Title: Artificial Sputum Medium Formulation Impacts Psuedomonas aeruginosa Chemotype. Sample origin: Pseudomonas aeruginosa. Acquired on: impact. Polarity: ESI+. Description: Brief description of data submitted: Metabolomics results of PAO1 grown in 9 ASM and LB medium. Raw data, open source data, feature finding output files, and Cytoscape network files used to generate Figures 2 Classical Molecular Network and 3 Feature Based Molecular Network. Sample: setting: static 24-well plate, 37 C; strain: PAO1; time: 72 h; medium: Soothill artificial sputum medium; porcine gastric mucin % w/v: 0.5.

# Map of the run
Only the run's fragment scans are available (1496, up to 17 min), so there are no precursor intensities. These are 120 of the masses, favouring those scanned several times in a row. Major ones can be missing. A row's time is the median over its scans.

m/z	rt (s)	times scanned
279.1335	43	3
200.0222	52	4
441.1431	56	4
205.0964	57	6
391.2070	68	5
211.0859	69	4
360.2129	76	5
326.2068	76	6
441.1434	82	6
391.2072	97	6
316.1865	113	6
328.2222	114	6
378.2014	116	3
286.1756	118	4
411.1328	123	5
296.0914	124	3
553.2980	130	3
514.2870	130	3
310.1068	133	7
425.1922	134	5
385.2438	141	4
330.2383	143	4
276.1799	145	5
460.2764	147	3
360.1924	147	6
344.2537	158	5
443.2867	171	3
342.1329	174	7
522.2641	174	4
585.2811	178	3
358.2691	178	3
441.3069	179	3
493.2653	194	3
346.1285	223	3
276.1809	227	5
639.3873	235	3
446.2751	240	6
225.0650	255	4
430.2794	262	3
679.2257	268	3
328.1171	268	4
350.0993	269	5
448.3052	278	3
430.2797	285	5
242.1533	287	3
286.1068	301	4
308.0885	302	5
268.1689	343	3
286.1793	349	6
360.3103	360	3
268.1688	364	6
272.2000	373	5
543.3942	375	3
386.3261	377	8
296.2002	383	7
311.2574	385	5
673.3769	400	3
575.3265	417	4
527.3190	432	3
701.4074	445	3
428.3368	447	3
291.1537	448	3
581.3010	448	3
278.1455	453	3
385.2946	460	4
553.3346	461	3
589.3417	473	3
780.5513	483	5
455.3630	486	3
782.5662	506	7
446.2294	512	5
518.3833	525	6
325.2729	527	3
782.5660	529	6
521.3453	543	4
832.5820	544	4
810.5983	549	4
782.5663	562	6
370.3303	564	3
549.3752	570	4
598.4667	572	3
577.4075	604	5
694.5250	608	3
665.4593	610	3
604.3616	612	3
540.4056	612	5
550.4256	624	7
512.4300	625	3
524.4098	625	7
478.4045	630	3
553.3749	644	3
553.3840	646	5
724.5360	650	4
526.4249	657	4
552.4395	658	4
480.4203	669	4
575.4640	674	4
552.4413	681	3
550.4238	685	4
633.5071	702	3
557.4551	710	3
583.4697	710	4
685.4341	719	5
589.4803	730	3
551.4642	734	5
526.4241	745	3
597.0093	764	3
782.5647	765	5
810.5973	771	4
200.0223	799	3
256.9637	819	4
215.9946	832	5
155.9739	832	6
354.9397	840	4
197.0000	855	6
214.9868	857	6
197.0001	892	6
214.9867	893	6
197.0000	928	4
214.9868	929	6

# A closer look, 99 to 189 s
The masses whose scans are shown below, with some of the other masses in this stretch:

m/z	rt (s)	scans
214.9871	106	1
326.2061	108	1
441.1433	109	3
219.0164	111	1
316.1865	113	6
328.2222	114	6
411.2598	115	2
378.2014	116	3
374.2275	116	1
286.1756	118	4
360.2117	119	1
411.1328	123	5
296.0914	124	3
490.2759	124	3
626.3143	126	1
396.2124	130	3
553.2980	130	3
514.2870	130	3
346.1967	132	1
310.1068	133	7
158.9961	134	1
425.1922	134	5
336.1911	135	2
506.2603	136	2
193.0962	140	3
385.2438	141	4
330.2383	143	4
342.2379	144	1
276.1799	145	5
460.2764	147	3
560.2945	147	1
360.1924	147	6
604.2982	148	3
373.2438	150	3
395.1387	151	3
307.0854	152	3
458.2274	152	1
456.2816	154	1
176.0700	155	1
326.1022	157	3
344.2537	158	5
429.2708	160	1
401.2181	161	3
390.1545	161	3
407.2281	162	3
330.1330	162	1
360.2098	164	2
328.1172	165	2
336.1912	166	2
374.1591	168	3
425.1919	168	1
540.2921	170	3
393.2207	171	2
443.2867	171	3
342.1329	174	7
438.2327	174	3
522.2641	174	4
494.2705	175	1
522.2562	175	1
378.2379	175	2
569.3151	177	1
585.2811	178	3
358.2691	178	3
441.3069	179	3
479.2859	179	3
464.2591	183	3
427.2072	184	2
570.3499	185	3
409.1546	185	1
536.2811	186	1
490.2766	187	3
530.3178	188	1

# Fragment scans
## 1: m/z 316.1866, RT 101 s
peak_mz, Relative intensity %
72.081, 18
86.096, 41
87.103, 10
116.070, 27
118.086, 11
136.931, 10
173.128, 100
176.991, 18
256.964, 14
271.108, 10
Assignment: Ion formula probably C14H26N3O5+.
Structure candidates for C14H25N3O5 [M+H]+, most likely first: Thr-Val-Pro, CC(C)C(NC(=O)C(N)C(C)O)C(=O)N1CCCC1C(=O)O: 0.21 | Ser-Leu-Pro, CC(C)CC(NC(=O)C(N)CO)C(=O)N1CCCC1C(=O)O: 0.08 | Leu-Ser-Pro, CC(C)CC(N)C(=O)NC(CO)C(=O)N1CCCC1C(=O)O: 0.08 | Ser-Ile-Pro, CCC(C)C(NC(=O)C(N)CO)C(=O)N1CCCC1C(=O)O: 0.08 | other: 0.55
Fragment ions: 72.081 C4H10N+ | 86.096 C5H12N+ | 116.070 C5H10NO2+ | 118.086 C5H12NO2+ | 173.128 C8H17N2O2+

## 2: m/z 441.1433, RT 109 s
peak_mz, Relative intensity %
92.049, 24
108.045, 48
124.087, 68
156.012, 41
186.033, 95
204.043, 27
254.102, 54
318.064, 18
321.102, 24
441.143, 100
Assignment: Likely Cc1cc(C)nc(NS(=O)(=O)c2ccc(NC3OC(CO)C(O)C(O)C3O)cc2)n1 (C18H24N4O7S, [M+H]+). Class: Benzene and substituted derivatives.
Structure candidates for C18H24N4O7S [M+H]+, most likely first: Cc1cc(C)nc(NS(=O)(=O)c2ccc(NC3OC(CO)C(O)C(O)C3O)cc2)n1: 0.76 | other: 0.24
Fragment ions: 92.049 C6H6N+ | 108.045 C6H6NO+ | 124.087 C6H10N3+ from *Nc1nc(C)cc(C)n1 | 254.102 C12H16NO5+ from *c1ccc(NC2OC(CO)C(O)C(O)C2O)cc1 | 318.064 C12H16NO7S+ from *S(=O)(=O)c1ccc(NC2OC(CO)C(O)C(O)C2O)cc1 | 321.102 C14H17N4O3S+ | 441.143 C18H25N4O7S+ (precursor)

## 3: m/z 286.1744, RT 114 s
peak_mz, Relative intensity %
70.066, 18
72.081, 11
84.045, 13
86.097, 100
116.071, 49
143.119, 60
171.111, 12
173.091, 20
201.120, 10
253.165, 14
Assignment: Ion C13H24N3O4+, likely [M+H]+ of C13H23N3O4; structure open. Class: Carboxylic acids and derivatives.
Structure candidates for C13H23N3O4 [M+H]+, most likely first: CC(C)CC(N)C(=O)NCC(=O)N1CCCC1C(=O)O: 0.22 | Ile-Gly-Pro, CCC(C)C(N)C(=O)NCC(=O)N1CCCC1C(=O)O: 0.16 | Gly-Leu-Pro, CC(C)CC(NC(=O)CN)C(=O)N1CCCC1C(=O)O: 0.08 | Gly-Ile-Pro, CCC(C)C(NC(=O)CN)C(=O)N1CCCC1C(=O)O: 0.08 | other: 0.46
Fragment ions: 70.066 C4H8N+ | 72.081 C4H10N+ | 84.045 C4H6NO+ | 86.097 C5H12N+ | 116.071 C5H10NO2+ | 173.091 C7H13N2O3+

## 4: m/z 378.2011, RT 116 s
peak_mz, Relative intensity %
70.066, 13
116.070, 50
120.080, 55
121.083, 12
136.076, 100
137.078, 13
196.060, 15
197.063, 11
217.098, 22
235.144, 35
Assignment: Tentatively Tyr-Val-Pro, CC(C)C(NC(=O)C(N)Cc1ccc(O)cc1)C(=O)N1CCCC1C(=O)O or a related isomer (C19H27N3O5, [M+H]+). Class: Carboxylic acids and derivatives.
Structure candidates for C19H27N3O5 [M+H]+, most likely first: Tyr-Val-Pro, CC(C)C(NC(=O)C(N)Cc1ccc(O)cc1)C(=O)N1CCCC1C(=O)O: 0.40 | Val-Tyr-Pro, CC(C)C(N)C(=O)NC(Cc1ccc(O)cc1)C(=O)N1CCCC1C(=O)O: 0.08 | other: 0.52
Fragment ions: 116.070 C5H10NO2+ | 120.080 C8H10N+ | 136.076 C8H10NO+ | 196.060 C9H10NO4+ | 235.144 C13H19N2O2+

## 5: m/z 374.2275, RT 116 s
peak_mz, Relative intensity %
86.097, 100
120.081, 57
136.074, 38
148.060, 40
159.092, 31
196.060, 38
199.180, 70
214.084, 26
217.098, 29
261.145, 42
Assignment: Ion C17H32N3O6+, likely [M+H]+ of C17H31N3O6; structure open.
Structure candidates for C17H31N3O6 [M+H]+, most likely first: Leu-Leu-Glu, CC(C)CC(N)C(=O)NC(CC(C)C)C(=O)NC(CCC(=O)O)C(=O)O: 0.22 | Ile-Leu-Glu, CCC(C)C(N)C(=O)NC(CC(C)C)C(=O)NC(CCC(=O)O)C(=O)O: 0.10 | Ile-Ile-Glu, CCC(C)C(N)C(=O)NC(C(=O)NC(CCC(=O)O)C(=O)O)C(C)CC: 0.09 | Leu-Ile-Glu, CCC(C)C(NC(=O)C(N)CC(C)C)C(=O)NC(CCC(=O)O)C(=O)O: 0.03 | other: 0.56
Fragment ions: 86.097 C5H12N+ | 120.081 C8H10N+ | 136.074 C8H10NO+ | 148.060 C5H10NO4+ | 196.060 C9H10NO4+ | 199.180 C11H23N2O+ | 261.145 C11H21N2O5+

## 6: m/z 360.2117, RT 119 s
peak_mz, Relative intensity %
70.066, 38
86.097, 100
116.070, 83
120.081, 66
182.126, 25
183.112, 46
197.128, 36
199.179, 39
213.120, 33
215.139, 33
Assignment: Ion C16H30N3O6+, likely [M+H]+ of C16H29N3O6; structure open.
Fragment ions: 70.066 C4H8N+ | 86.097 C5H12N+ | 116.070 C5H10NO2+ | 120.081 C8H10N+ | 183.112 C9H15N2O2+ | 197.128 C10H17N2O2+ | 199.179 C11H23N2O+ | 215.139 C10H19N2O3+

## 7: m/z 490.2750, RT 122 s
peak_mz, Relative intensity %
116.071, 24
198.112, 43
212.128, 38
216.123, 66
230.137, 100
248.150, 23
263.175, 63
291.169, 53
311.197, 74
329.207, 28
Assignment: Ion C22H40N3O9+, likely [M+H]+ of C22H39N3O9; structure open. Class: Carboxylic acids and derivatives.
Fragment ions: 116.071 C5H10NO2+ | 198.112 C10H16NO3+ | 212.128 C11H18NO3+ | 216.123 C10H18NO4+ | 230.137 C11H20NO4+ | 248.150 C11H22NO5+ | 263.175 C15H23N2O2+ | 311.197 C16H27N2O4+ | 329.207 C16H29N2O5+

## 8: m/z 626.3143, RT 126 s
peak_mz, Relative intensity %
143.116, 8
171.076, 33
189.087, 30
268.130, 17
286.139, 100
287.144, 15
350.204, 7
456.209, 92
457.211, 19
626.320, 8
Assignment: Ion formula probably C27H44N7O10+.
Fragment ions: 171.076 C7H11N2O3+ | 268.130 C13H14N7+ | 626.320 C27H44N7O10+ (precursor)

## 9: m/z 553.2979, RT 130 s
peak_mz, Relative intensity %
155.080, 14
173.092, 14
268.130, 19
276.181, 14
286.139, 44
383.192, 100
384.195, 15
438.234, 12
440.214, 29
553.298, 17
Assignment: Ion C25H41N6O8+, likely [M+H]+ of C25H40N6O8; structure open.
Structure candidates for C25H40N6O8 [M+H]+, most likely first: CC(C)CC(N)C(=O)NCC(=O)N1CCCC1C(=O)N1CC(O)CC1C(=O)NCC(=O)N1CCCC1C(=O)O (in silico): 0.07 | CCC(C)C(N)C(=O)NCC(=O)N1CCCC1C(=O)N1CC(O)CC1C(=O)NCC(=O)N1CCCC1C(=O)O (in silico): 0.03 | other: 0.90
Fragment ions: 155.080 C7H11N2O2+ | 173.092 C7H13N2O3+ | 286.139 C12H20N3O5+ | 383.192 C17H27N4O6+ | 438.234 C20H32N5O6+ | 553.298 C25H41N6O8+ (precursor)

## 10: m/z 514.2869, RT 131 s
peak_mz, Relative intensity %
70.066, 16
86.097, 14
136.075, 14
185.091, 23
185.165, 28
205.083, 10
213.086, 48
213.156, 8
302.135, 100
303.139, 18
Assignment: Ion C23H40N5O8+, likely [M+H]+ of C23H39N5O8; structure open. Class: Polypeptides.
Fragment ions: 70.066 C4H8N+ | 86.097 C5H12N+ | 136.075 C8H10NO+ | 185.091 C8H13N2O3+ | 185.165 C10H21N2O+ | 205.083 C10H11N3O2+• | 213.086 C9H13N2O4+ | 302.135 C12H20N3O6+

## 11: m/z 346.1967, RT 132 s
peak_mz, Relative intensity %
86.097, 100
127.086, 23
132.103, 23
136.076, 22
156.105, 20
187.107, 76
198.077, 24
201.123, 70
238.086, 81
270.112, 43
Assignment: Ion C15H28N3O6+, likely [M+H]+ of C15H27N3O6; structure open.
Structure candidates for C15H27N3O6 [M+H]+, most likely first: Leu-Asp-Val, CC(C)CC(N)C(=O)NC(CC(=O)O)C(=O)NC(C(=O)O)C(C)C: 0.22 | Ile-Asp-Val, CCC(C)C(N)C(=O)NC(CC(=O)O)C(=O)NC(C(=O)O)C(C)C: 0.10 | Asp-Ile-Val, CCC(C)C(NC(=O)C(N)CC(=O)O)C(=O)NC(C(=O)O)C(C)C: 0.07 | Val-Asp-Ile, CCC(C)C(NC(=O)C(CC(=O)O)NC(=O)C(N)C(C)C)C(=O)O: 0.05 | Asp-Leu-Val, CC(C)CC(NC(=O)C(N)CC(=O)O)C(=O)NC(C(=O)O)C(C)C: 0.04 | other: 0.52
Fragment ions: 86.097 C5H12N+ | 127.086 C6H11N2O+ | 136.076 C8H10NO+ | 187.107 C8H15N2O3+ | 198.077 C12H10N2O+• | 201.123 C9H17N2O3+

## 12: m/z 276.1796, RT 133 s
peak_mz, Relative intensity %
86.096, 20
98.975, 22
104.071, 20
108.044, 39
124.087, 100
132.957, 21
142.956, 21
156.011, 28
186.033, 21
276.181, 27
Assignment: Fragments with one fitting formula: 104.071 C4H10NO2+, 86.096 C5H12N+.

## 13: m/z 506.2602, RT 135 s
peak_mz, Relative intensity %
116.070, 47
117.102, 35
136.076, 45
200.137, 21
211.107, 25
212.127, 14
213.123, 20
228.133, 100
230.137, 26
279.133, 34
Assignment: Ion C24H36N5O7+, likely [M+H]+ of C24H35N5O7; structure open.
Structure candidates for C24H35N5O7 [M+H]+, most likely first: CC(C)C(N)C(=O)NC(CCC(N)=O)C(=O)NC(Cc1ccc(O)cc1)C(=O)N1CCCC1C(=O)O (in silico): 0.22 | other: 0.78
Fragment ions: 116.070 C5H10NO2+ | 117.102 C5H13N2O+ | 136.076 C8H10NO+ | 211.107 C10H15N2O3+ | 212.127 C11H18NO3+ | 213.123 C10H17N2O3+ | 228.133 C10H18N3O3+ | 279.133 C14H19N2O4+

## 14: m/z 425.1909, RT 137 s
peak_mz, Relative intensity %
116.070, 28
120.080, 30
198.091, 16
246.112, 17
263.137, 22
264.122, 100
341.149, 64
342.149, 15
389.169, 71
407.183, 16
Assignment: Ion C20H29N2O8+, likely [M+H]+ of C20H28N2O8; structure open. Class: Carboxylic acids and derivatives.
Structure candidates for C20H28N2O8 [M+H]+, most likely first: O=C(CNC(Cc1ccccc1)C(=O)N1CCCC1C(=O)O)C(O)C(O)C(O)CO (in silico): 0.13 | O=C(O)C1CCCN1C(=O)C(Cc1ccccc1)NCC1(O)OC(CO)C(O)C1O (in silico): 0.04 | other: 0.83
Fragment ions: 116.070 C5H10NO2+ | 120.080 C8H10N+ | 198.091 C13H12NO+ | 246.112 C14H16NO3+ | 263.137 C14H19N2O3+ | 264.122 C14H18NO4+ | 341.149 C19H21N2O4+ | 389.169 C20H25N2O6+ (loss of 2 H2O)

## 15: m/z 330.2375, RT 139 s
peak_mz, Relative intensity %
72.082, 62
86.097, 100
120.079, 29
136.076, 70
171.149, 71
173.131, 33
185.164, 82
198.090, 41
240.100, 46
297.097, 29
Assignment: Ion C16H32N3O4+, likely [M+H]+ of C16H31N3O4; structure open.
Fragment ions: 86.097 C5H12N+ | 120.079 C8H10N+ | 136.076 C8H10NO+ | 171.149 C9H19N2O+ | 185.164 C10H21N2O+

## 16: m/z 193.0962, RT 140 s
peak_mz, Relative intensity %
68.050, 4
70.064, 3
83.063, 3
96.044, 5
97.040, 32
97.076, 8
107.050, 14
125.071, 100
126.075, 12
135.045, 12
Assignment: The ion is C10H13N2O2+.
Structure candidates for C10H12N2O2 [M+H]+, most likely first: Azetidomonamide B, CC=CC(=O)NC1=CC(=O)C2CCN12: 0.45 | other: 0.55
Fragment ions: 96.044 C5H6NO+ (loss of C5H7NO) | 97.040 C4H5N2O+ (loss of C6H8O) | 97.076 C5H9N2+ (loss of C5H4O2) | 125.071 C6H9N2O+ (loss of C4H4O)

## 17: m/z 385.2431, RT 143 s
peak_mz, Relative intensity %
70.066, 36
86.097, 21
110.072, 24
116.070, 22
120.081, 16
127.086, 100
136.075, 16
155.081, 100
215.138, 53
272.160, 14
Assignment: Ion C18H33N4O5+, likely [M+H]+ of C18H32N4O5; structure open. Class: Polypeptides.
Fragment ions: 70.066 C4H8N+ | 86.097 C5H12N+ | 116.070 C5H10NO2+ | 120.081 C8H10N+ | 127.086 C6H11N2O+ | 136.075 C8H10NO+ | 155.081 C7H11N2O2+ | 215.138 C10H19N2O3+ | 272.160 C12H22N3O4+

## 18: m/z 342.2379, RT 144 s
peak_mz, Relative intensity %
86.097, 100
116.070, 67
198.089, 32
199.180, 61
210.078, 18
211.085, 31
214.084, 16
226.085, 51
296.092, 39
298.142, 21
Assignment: Ion C17H32N3O4+, likely [M+H]+ of C17H31N3O4; structure open.
Structure candidates for C17H31N3O4 [M+H]+, most likely first: Ile-Ile-Pro, CCC(C)C(N)C(=O)NC(C(=O)N1CCCC1C(=O)O)C(C)CC: 0.19 | Leu-Ile-Pro, CCC(C)C(NC(=O)C(N)CC(C)C)C(=O)N1CCCC1C(=O)O: 0.19 | Ile-Leu-Pro, CCC(C)C(N)C(=O)NC(CC(C)C)C(=O)N1CCCC1C(=O)O: 0.18 | Leu-Leu-Pro, CC(C)CC(N)C(=O)NC(CC(C)C)C(=O)N1CCCC1C(=O)O: 0.13 | other: 0.31
Fragment ions: 86.097 C5H12N+ | 116.070 C5H10NO2+ | 198.089 C10H14O4+• | 199.180 C11H23N2O+

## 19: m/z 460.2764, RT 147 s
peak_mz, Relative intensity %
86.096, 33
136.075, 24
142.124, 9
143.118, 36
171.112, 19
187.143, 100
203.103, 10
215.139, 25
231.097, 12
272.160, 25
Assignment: Ion formula probably C20H38N5O7+.
Fragment ions: 86.096 C5H12N+ | 136.075 C8H10NO+ | 143.118 C7H15N2O+ | 171.112 C8H15N2O2+ | 187.143 C9H19N2O2+ | 203.103 C8H15N2O4+ | 215.139 C10H19N2O3+ | 231.097 C9H15N2O5+ | 272.160 C12H22N3O4+

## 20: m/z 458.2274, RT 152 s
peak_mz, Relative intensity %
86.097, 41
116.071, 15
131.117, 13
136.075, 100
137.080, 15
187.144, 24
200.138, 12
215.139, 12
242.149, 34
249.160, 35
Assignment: Ion C24H32N3O6+, likely [M+H]+ of C24H31N3O6; structure open.
Structure candidates for C24H31N3O6 [M+H]+, most likely first: Tyr-Leu-Tyr, CC(C)CC(NC(=O)C(N)Cc1ccc(O)cc1)C(=O)NC(Cc1ccc(O)cc1)C(=O)O: 0.21 | Tyr-Tyr-Leu, CC(C)CC(NC(=O)C(Cc1ccc(O)cc1)NC(=O)C(N)Cc1ccc(O)cc1)C(=O)O: 0.10 | Leu-Tyr-Tyr, CC(C)CC(N)C(=O)NC(Cc1ccc(O)cc1)C(=O)NC(Cc1ccc(O)cc1)C(=O)O: 0.10 | Tyr-Ile-Tyr, CCC(C)C(NC(=O)C(N)Cc1ccc(O)cc1)C(=O)NC(Cc1ccc(O)cc1)C(=O)O: 0.06 | Ile-Tyr-Tyr, CCC(C)C(N)C(=O)NC(Cc1ccc(O)cc1)C(=O)NC(Cc1ccc(O)cc1)C(=O)O: 0.05 | other: 0.48
Fragment ions: 86.097 C5H12N+ | 116.071 C5H10NO2+ | 131.117 C6H15N2O+ | 136.075 C8H10NO+ | 187.144 C9H19N2O2+ | 200.138 C9H18N3O2+ | 215.139 C10H19N2O3+ | 242.149 C11H20N3O3+ | 249.160 C14H21N2O2+

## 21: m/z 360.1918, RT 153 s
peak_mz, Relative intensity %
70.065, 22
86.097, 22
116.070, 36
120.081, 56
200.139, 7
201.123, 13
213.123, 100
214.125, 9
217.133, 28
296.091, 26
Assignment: The ion is C19H26N3O4+. Class: Polypeptides. May be an in-source fragment.
Fragment ions: 70.065 C4H8N+ | 86.097 C5H12N+ | 116.070 C5H10NO2+ | 120.081 C8H10N+ | 200.139 C9H18N3O2+ | 201.123 C9H17N2O3+ | 213.123 C10H17N2O3+ | 217.133 C13H17N2O+

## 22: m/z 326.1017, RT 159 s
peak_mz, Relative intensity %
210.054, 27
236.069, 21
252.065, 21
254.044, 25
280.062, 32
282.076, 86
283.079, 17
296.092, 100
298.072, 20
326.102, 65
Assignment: Ion C18H16NO5+, likely [M+H]+ of C18H15NO5; structure open.
Fragment ions: 210.054 C13H8NO2+ | 236.069 C15H10NO2+ (loss of C3H6O3) | 252.065 C15H10NO3+ (loss of C3H6O2) | 254.044 C14H8NO4+ (loss of C4H8O) | 282.076 C16H12NO4+ (loss of C2H4O) | 296.092 C17H14NO4+ (loss of CH2O) | 326.102 C18H16NO5+ (precursor)

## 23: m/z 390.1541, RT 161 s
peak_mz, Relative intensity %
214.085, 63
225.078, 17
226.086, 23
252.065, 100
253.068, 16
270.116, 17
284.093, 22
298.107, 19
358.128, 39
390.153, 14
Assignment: Mass differences fit CH4O to 358.128.

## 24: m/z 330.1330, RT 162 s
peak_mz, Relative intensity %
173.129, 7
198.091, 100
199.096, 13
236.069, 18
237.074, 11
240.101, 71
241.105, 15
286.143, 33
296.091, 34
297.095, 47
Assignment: Ion C18H20NO5+, likely [M+H]+ of C18H19NO5; structure open.
Fragment ions: 198.091 C13H12NO+ | 236.069 C15H10NO2+ | 237.074 C12H13O5+ (loss of C6H7N) | 240.101 C15H14NO2+ (loss of C3H6O3) | 286.143 C17H20NO3+ (loss of CO2) | 296.091 C17H14NO4+

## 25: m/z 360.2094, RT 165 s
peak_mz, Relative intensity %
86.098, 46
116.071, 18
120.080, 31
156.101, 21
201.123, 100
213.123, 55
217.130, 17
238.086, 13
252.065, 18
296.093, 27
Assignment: Ion C16H30N3O6+, likely [M+H]+ of C16H29N3O6; structure open. This scan alone may not settle the call.
Structure candidates for C16H29N3O6 [M+H]+, most likely first: Glu-Val-Leu, CC(C)CC(NC(=O)C(NC(=O)C(N)CCC(=O)O)C(C)C)C(=O)O: 0.09 | Glu-Leu-Val, CC(C)CC(NC(=O)C(N)CCC(=O)O)C(=O)NC(C(=O)O)C(C)C: 0.07 | Glu-Val-Ile, CCC(C)C(NC(=O)C(NC(=O)C(N)CCC(=O)O)C(C)C)C(=O)O: 0.03 | Glu-Ile-Val, CCC(C)C(NC(=O)C(N)CCC(=O)O)C(=O)NC(C(=O)O)C(C)C: 0.03 | other: 0.78
Fragment ions: 116.071 C5H10NO2+ | 120.080 C8H10N+ | 156.101 C8H14NO2+ | 201.123 C9H17N2O3+ | 213.123 C10H17N2O3+

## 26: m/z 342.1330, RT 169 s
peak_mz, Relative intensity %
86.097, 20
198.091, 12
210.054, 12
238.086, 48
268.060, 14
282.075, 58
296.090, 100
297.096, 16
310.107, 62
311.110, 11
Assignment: The ion is C19H20NO5+.
Fragment ions: 86.097 C5H12N+ | 198.091 C13H12NO+ | 210.054 C13H8NO2+ | 238.086 C15H12NO2+ | 268.060 C15H10NO4+ (loss of C4H10O) | 282.075 C16H12NO4+ (loss of C3H8O) | 296.090 C17H14NO4+ (loss of C2H6O) | 310.107 C18H16NO4+ (loss of CH4O)

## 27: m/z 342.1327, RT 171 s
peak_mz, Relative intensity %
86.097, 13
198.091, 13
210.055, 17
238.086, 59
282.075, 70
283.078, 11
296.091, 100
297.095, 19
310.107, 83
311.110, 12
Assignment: The ion is C19H20NO5+.
Fragment ions: 86.097 C5H12N+ | 198.091 C13H12NO+ | 210.055 C13H8NO2+ | 238.086 C15H12NO2+ | 282.075 C16H12NO4+ (loss of C3H8O) | 296.091 C17H14NO4+ (loss of C2H6O) | 310.107 C18H16NO4+ (loss of CH4O)

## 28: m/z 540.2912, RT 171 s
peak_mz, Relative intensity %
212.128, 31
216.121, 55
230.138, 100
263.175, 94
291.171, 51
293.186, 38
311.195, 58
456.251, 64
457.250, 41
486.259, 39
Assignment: Mass differences fit 3 H2O to 486.259.

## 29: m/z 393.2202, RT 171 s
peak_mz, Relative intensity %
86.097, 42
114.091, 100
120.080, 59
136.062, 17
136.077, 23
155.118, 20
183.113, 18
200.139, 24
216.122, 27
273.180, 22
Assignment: Ion C17H33N2O8+, likely [M+H]+ of C17H32N2O8; structure open. This scan alone may not settle the call.
Fragment ions: 114.091 C6H12NO+ | 120.080 C8H10N+ | 136.062 C7H8N2O+• | 155.118 C8H15N2O+ | 183.113 C9H15N2O2+ | 216.122 C10H18NO4+ | 273.180 C13H25N2O4+

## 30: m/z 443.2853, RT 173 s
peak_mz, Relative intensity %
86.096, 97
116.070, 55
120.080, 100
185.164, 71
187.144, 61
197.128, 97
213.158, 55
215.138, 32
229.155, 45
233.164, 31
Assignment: Ion formula probably C21H39N4O6+. This ion alone may not settle the call.
Fragment ions: 86.096 C5H12N+ | 116.070 C5H10NO2+ | 120.080 C8H10N+ | 185.164 C10H21N2O+ | 187.144 C9H19N2O2+ | 197.128 C10H17N2O2+ | 213.158 C11H21N2O2+ | 215.138 C10H19N2O3+ | 229.155 C11H21N2O3+ | 233.164 C14H21N2O+

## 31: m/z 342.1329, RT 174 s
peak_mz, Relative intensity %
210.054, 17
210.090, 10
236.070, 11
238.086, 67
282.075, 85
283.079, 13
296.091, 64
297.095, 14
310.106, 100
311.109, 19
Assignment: The ion is C19H20NO5+.
Fragment ions: 210.054 C13H8NO2+ | 210.090 C14H12NO+ | 236.070 C15H10NO2+ | 238.086 C15H12NO2+ | 282.075 C16H12NO4+ (loss of C3H8O) | 296.091 C17H14NO4+ (loss of C2H6O) | 310.106 C18H16NO4+ (loss of CH4O)

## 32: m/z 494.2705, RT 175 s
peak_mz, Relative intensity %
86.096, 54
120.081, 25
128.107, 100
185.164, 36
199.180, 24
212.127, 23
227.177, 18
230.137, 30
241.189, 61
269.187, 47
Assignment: Fragments with one fitting formula: 128.107 C7H14NO+, 120.081 C8H10N+, 86.096 C5H12N+.

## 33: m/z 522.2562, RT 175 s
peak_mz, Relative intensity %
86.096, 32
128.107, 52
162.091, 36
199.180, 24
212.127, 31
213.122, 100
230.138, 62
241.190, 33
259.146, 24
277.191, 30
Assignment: Fragments with one fitting formula: 128.107 C7H14NO+, 86.096 C5H12N+.

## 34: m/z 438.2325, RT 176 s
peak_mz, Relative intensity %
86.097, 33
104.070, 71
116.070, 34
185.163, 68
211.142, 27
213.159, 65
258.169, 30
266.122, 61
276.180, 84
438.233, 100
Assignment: Mass differences fit C6H10O5 to 276.180, C6H12O6 to 258.169. Fragments with one fitting formula: 116.070 C5H10NO2+, 104.070 C4H10NO2+, 86.097 C5H12N+.

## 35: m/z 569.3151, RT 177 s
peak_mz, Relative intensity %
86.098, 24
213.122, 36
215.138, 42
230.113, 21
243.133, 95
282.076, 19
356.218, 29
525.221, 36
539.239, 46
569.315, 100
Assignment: Unassigned.

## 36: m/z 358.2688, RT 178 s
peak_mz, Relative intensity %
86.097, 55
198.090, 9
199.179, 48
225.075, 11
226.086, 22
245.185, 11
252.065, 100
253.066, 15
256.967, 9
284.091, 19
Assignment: Ion C18H36N3O4+, likely [M+H]+ of C18H35N3O4; structure open. Some main peaks are unassigned, so the spectrum may be mixed.

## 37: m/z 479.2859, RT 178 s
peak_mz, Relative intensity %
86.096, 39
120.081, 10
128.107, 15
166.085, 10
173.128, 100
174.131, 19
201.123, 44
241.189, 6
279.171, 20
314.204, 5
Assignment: Ion C24H39N4O6+, likely [M+H]+ of C24H38N4O6; structure open. Class: Polypeptides.
Structure candidates for C24H38N4O6 [M+H]+, most likely first: CCC(C)C(NC(=O)C(NC(=O)C(N)C(C)O)C(C)C)C(=O)NC(Cc1ccccc1)C(=O)O (in silico): 0.14 | CC(C)CC(NC(=O)C(NC(=O)C(N)C(C)O)C(C)C)C(=O)NC(Cc1ccccc1)C(=O)O (in silico): 0.05 | other: 0.81
Fragment ions: 86.096 C5H12N+ | 120.081 C8H10N+ | 128.107 C7H14NO+ | 166.085 C7H10N4O+• | 173.128 C8H17N2O2+ | 201.123 C9H17N2O3+ | 241.189 C13H25N2O2+ | 279.171 C15H23N2O3+

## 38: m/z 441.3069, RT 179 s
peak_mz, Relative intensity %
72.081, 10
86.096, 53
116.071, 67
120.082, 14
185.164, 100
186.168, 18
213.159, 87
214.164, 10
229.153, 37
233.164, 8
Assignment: Ion C22H41N4O5+, likely [M+H]+ of C22H40N4O5; structure open.
Fragment ions: 72.081 C4H10N+ | 86.096 C5H12N+ | 116.071 C5H10NO2+ | 185.164 C10H21N2O+ | 213.159 C11H21N2O2+ | 229.153 C11H21N2O3+ | 233.164 C14H21N2O+

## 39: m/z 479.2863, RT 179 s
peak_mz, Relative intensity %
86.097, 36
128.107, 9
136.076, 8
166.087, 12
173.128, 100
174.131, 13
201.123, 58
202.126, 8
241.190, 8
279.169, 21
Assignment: Ion C24H39N4O6+, likely [M+H]+ of C24H38N4O6; structure open. Class: Polypeptides.
Structure candidates for C24H38N4O6 [M+H]+, most likely first: CCC(C)C(NC(=O)C(NC(=O)C(N)C(C)O)C(C)C)C(=O)NC(Cc1ccccc1)C(=O)O (in silico): 0.14 | CC(C)CC(NC(=O)C(NC(=O)C(N)C(C)O)C(C)C)C(=O)NC(Cc1ccccc1)C(=O)O (in silico): 0.05 | other: 0.81
Fragment ions: 86.097 C5H12N+ | 128.107 C7H14NO+ | 136.076 C8H10NO+ | 166.087 C9H12NO2+ | 173.128 C8H17N2O2+ | 201.123 C9H17N2O3+ | 241.190 C13H25N2O2+ | 279.169 C15H23N2O3+

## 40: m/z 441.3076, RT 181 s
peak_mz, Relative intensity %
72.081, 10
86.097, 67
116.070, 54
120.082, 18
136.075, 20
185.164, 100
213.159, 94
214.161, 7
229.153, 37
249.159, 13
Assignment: Ion C22H41N4O5+, likely [M+H]+ of C22H40N4O5; structure open.
Fragment ions: 72.081 C4H10N+ | 86.097 C5H12N+ | 116.070 C5H10NO2+ | 136.075 C8H10NO+ | 185.164 C10H21N2O+ | 213.159 C11H21N2O2+ | 229.153 C11H21N2O3+ | 249.159 C14H21N2O2+

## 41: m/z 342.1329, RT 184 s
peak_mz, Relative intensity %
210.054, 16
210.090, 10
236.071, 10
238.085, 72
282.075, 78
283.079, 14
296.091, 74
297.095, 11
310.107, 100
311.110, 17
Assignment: The ion is C19H20NO5+.
Fragment ions: 210.054 C13H8NO2+ | 210.090 C14H12NO+ | 236.071 C15H10NO2+ | 238.085 C15H12NO2+ | 282.075 C16H12NO4+ (loss of C3H8O) | 296.091 C17H14NO4+ (loss of C2H6O) | 310.107 C18H16NO4+ (loss of CH4O)

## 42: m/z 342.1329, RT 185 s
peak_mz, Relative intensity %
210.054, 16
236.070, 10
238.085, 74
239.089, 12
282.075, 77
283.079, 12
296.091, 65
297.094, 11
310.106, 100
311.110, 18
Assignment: The ion is C19H20NO5+.
Fragment ions: 210.054 C13H8NO2+ | 236.070 C15H10NO2+ | 238.085 C15H12NO2+ | 282.075 C16H12NO4+ (loss of C3H8O) | 296.091 C17H14NO4+ (loss of C2H6O) | 310.106 C18H16NO4+ (loss of CH4O)

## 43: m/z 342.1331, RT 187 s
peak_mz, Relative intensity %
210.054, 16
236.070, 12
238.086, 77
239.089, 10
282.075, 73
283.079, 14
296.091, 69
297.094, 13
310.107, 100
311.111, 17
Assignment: The ion is C19H20NO5+.
Fragment ions: 210.054 C13H8NO2+ | 236.070 C15H10NO2+ | 238.086 C15H12NO2+ | 282.075 C16H12NO4+ (loss of C3H8O) | 296.091 C17H14NO4+ (loss of C2H6O) | 310.107 C18H16NO4+ (loss of CH4O)

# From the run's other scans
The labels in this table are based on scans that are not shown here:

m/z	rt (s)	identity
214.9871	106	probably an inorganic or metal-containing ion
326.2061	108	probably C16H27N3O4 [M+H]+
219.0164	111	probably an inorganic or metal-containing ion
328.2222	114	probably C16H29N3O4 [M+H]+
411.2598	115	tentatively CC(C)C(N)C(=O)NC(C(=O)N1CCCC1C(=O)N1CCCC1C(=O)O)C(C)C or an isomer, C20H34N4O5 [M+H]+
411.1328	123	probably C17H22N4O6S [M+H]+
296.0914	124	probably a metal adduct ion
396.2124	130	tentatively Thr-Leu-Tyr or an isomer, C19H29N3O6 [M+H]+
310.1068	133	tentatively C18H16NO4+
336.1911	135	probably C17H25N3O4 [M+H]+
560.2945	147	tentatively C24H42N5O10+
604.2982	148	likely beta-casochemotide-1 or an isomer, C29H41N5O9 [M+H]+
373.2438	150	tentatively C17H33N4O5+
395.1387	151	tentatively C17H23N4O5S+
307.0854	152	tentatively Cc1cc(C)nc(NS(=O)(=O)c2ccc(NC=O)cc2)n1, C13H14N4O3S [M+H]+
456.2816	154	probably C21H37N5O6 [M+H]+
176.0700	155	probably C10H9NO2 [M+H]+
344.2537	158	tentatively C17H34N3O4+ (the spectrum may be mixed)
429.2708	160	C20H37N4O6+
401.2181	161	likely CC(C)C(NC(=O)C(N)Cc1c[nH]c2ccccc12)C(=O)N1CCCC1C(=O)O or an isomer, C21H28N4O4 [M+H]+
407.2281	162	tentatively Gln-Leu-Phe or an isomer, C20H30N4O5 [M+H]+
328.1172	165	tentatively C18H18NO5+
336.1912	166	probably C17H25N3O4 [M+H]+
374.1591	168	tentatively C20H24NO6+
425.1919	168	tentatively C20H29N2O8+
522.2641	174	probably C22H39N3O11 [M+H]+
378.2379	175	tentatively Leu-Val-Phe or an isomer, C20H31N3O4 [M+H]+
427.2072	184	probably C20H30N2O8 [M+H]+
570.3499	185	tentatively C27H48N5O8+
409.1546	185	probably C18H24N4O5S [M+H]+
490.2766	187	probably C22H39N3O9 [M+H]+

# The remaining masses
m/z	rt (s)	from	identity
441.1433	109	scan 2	likely Cc1cc(C)nc(NS(=O)(=O)c2ccc(NC3OC(CO)C(O)C(O)C3O)cc2)n1, C18H24N4O7S [M+H]+
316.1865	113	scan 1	tentatively C14H26N3O5+
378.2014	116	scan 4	tentatively Tyr-Val-Pro or an isomer, C19H27N3O5 [M+H]+
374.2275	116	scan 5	probably C17H31N3O6 [M+H]+
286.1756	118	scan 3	probably C13H23N3O4 [M+H]+
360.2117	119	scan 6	probably C16H29N3O6 [M+H]+
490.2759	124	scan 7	probably C22H39N3O9 [M+H]+
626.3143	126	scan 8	tentatively C27H44N7O10+
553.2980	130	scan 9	probably C25H40N6O8 [M+H]+
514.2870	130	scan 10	probably C23H39N5O8 [M+H]+
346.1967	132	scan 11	probably C15H27N3O6 [M+H]+
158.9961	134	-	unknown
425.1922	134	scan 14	probably C20H28N2O8 [M+H]+
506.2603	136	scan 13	probably C24H35N5O7 [M+H]+
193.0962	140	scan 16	C10H13N2O2+
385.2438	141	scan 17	probably C18H32N4O5 [M+H]+
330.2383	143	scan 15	probably C16H31N3O4 [M+H]+
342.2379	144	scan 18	probably C17H31N3O4 [M+H]+
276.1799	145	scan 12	unknown
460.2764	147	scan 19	tentatively C20H38N5O7+
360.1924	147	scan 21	C19H26N3O4+
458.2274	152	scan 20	probably C24H31N3O6 [M+H]+
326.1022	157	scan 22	probably C18H15NO5 [M+H]+
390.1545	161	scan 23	unknown
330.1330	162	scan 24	probably C18H19NO5 [M+H]+
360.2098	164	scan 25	probably C16H29N3O6 [M+H]+
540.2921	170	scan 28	unknown
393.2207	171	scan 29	probably C17H32N2O8 [M+H]+
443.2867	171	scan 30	tentatively C21H39N4O6+
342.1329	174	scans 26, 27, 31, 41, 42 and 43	C19H20NO5+
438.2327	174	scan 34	unknown
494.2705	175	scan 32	unknown
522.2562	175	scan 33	unknown
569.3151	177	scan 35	unknown
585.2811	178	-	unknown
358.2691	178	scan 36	probably C18H35N3O4 [M+H]+ (the spectrum may be mixed)
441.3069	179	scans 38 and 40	probably C22H40N4O5 [M+H]+
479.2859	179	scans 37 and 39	probably C24H38N4O6 [M+H]+
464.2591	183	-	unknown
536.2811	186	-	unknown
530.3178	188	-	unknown